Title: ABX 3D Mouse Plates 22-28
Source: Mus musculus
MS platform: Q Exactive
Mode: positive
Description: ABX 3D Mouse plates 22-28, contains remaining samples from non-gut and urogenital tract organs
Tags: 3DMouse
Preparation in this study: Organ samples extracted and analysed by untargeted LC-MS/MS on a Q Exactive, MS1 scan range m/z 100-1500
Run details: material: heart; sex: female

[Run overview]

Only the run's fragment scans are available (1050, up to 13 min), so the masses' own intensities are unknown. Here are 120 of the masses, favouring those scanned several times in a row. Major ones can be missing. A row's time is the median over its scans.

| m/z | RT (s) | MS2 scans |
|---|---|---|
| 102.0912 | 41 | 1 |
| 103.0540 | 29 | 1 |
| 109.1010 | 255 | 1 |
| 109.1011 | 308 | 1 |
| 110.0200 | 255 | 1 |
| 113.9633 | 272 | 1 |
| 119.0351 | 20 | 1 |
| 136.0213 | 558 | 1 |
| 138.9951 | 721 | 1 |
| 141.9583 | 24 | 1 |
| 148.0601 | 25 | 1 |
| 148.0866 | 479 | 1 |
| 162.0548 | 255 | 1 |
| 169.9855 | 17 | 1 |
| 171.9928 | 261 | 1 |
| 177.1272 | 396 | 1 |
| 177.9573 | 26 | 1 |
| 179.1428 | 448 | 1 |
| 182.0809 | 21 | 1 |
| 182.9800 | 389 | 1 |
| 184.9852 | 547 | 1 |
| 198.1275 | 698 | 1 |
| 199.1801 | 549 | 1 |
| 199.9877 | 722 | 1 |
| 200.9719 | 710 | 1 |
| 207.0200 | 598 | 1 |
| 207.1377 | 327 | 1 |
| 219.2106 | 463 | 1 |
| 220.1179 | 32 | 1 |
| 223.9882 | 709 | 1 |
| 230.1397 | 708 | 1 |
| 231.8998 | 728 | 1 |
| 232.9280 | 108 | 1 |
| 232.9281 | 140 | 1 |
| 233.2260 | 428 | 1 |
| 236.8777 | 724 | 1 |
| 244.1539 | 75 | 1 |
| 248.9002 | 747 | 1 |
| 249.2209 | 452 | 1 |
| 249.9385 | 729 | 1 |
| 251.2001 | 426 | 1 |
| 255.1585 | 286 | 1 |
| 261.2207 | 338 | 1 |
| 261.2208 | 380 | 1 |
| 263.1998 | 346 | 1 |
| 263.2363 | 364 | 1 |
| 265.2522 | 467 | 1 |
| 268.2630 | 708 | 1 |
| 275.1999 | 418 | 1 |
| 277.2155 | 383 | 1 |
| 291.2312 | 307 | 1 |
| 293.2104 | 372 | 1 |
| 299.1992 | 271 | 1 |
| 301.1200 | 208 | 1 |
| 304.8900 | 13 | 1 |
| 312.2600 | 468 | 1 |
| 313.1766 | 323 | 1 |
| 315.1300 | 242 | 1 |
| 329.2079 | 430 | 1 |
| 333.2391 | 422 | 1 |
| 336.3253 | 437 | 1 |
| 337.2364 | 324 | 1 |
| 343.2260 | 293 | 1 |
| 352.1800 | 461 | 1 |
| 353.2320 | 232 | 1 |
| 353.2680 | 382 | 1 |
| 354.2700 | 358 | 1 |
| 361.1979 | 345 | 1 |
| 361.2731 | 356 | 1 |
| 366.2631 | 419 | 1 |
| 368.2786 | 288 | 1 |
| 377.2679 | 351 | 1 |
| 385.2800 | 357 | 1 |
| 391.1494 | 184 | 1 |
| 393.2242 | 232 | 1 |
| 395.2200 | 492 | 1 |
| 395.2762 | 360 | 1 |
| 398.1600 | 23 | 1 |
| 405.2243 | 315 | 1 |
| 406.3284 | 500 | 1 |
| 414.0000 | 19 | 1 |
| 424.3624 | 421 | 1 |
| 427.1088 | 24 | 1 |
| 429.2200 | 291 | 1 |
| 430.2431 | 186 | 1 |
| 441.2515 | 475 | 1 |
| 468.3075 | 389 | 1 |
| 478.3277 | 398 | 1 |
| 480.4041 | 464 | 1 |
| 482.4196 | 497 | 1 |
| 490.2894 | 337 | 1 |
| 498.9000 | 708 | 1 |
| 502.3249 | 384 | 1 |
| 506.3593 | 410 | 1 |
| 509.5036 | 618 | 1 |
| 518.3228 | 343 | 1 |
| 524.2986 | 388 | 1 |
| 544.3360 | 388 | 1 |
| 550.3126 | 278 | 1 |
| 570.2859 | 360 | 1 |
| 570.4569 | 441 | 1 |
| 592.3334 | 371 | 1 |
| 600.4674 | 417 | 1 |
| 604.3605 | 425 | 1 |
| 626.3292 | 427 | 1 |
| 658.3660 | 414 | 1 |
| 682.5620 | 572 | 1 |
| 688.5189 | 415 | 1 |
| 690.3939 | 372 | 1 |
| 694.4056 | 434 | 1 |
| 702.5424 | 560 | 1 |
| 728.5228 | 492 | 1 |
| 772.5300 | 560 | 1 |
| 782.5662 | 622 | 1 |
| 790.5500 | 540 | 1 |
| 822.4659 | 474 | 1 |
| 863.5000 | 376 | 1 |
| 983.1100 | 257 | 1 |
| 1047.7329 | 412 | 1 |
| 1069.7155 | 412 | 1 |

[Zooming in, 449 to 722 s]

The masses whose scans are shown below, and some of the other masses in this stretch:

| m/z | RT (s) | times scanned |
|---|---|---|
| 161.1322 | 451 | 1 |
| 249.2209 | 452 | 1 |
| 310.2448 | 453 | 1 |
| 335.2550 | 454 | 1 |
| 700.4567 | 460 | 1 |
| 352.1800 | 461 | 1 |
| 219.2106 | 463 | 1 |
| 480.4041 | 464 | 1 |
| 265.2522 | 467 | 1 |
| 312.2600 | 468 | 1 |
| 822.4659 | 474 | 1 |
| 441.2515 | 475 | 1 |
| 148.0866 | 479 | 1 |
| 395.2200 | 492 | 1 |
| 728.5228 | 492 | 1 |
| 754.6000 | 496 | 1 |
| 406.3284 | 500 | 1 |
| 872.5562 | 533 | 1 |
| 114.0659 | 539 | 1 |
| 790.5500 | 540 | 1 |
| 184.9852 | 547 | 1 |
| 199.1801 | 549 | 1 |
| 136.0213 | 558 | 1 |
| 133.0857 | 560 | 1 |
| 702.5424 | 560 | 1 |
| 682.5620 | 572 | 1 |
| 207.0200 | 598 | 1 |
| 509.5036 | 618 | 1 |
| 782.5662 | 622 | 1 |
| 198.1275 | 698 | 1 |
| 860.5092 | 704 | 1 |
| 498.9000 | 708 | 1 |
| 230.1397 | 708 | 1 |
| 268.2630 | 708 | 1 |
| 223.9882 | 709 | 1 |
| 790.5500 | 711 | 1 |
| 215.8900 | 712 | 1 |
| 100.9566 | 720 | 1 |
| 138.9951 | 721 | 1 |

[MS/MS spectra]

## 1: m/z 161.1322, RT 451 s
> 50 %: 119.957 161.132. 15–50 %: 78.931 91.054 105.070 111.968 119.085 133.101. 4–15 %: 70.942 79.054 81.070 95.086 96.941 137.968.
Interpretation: Fragments: 119.085 C9H11+, 105.070 C8H9+, 91.054 C7H7+. The ion is C12H17+. (p = 1.00).
Candidates for C12H18O [M+H-H2O]+, with the chance of each:
  CC1(C)C2CC=C(C3(O)CC3)C1C2 0.10
  2-ethenyl-6-ethylidenebicyclo[2.2.2]octan-2-ol, C=CC1(O)CC2CCC1C(=CC)C2 0.08
  other 0.82

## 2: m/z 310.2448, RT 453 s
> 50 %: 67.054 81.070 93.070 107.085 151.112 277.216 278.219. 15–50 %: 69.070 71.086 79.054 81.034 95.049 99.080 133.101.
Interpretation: Tentatively the lipid FA 18:3;O methyl ester (C19H32O3, [M+H]+). The selected precursor is its M+1 isotope peak. (p = 0.58)

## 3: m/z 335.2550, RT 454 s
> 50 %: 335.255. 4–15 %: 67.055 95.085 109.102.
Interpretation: The ion is C19H36NaO3+. Another ion of the same compound would help confirm this. (p = 0.98)

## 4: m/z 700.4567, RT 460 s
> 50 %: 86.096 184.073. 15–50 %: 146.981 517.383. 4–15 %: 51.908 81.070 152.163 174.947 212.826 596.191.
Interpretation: Fragments with one fitting formula: 86.096 C5H12N+, 81.070 C6H9+.

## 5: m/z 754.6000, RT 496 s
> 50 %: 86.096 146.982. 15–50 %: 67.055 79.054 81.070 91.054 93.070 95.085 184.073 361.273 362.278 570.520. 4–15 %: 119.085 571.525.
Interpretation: Fragments with one fitting formula: 95.085 C7H11+, 91.054 C7H7+, 86.096 C5H12N+, 81.070 C6H9+, 79.054 C6H7+.

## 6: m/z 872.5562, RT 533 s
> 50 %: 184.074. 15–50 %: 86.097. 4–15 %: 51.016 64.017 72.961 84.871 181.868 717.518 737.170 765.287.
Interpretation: Ion formula probably C48H84KNO8P+. Another ion of the same compound would help confirm this. (p = 0.58)

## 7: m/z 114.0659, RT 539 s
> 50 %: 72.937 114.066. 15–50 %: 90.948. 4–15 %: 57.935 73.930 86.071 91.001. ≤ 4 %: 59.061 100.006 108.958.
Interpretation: The ion is C4H8N3O+.

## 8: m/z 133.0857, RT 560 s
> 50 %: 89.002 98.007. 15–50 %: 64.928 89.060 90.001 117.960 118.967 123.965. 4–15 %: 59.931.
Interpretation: The ion is C6H13O3+. Much of the strong signal is not assigned to this ion.

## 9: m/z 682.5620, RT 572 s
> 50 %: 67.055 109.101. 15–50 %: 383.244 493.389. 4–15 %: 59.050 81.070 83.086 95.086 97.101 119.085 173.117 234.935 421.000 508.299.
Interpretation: Fragments with one fitting formula: 173.117 C9H17O3+, 109.101 C8H13+, 95.086 C7H11+, 81.070 C6H9+, 67.055 C5H7+.

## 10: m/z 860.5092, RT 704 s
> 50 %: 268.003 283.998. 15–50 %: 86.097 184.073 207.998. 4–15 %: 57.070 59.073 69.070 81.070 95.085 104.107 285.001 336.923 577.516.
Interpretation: Fragments with one fitting formula: 104.107 C5H14NO+, 95.085 C7H11+, 86.097 C5H12N+, 81.070 C6H9+, 69.070 C5H9+.

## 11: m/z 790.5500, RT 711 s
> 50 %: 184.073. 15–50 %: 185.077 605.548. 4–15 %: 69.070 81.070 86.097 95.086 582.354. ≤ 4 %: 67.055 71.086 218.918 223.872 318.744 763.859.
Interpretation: Fragments with one fitting formula: 95.086 C7H11+, 86.097 C5H12N+.

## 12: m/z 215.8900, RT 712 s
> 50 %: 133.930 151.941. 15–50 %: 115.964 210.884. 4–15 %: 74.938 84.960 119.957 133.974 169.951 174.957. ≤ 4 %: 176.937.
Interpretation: Likely inorganic or metal-containing ion. (p = 0.80)

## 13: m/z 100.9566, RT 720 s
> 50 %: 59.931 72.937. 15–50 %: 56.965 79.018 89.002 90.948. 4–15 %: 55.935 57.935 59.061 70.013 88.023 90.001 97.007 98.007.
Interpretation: Likely inorganic or metal-containing ion. (p = 0.80)

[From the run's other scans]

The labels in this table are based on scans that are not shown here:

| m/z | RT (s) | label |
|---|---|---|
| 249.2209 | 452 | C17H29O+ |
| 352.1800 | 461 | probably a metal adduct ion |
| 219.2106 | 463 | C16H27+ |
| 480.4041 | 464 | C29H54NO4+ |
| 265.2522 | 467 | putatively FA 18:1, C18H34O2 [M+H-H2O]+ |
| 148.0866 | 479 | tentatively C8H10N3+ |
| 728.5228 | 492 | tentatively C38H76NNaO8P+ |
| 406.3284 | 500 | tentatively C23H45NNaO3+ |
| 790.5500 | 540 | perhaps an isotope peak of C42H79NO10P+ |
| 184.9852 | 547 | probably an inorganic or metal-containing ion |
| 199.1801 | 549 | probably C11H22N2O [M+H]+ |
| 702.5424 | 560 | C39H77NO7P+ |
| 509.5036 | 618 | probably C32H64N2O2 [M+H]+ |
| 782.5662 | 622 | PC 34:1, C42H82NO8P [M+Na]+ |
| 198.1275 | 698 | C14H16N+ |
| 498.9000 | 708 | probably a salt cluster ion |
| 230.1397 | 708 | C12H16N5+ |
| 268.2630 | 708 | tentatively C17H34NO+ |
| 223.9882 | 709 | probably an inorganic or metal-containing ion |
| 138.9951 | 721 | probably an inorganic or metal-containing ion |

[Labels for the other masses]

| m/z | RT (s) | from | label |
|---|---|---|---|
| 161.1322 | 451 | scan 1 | C12H17+ |
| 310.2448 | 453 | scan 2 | perhaps an isotope peak of C19H33O3+ |
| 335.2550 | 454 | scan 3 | probably C19H36NaO3+ |
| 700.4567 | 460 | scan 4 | no label |
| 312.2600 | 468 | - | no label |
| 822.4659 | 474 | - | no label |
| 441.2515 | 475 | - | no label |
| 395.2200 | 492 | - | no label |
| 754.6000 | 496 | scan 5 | no label |
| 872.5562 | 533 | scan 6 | tentatively C48H84KNO8P+ |
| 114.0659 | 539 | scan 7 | probably C4H8N3O+ |
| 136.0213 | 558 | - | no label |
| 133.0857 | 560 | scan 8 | probably C6H13O3+ (the spectrum may be mixed) |
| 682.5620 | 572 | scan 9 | no label |
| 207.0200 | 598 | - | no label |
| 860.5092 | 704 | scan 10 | no label |
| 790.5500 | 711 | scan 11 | no label |
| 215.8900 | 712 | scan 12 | probably an inorganic or metal-containing ion |
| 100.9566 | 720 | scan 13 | probably an inorganic or metal-containing ion |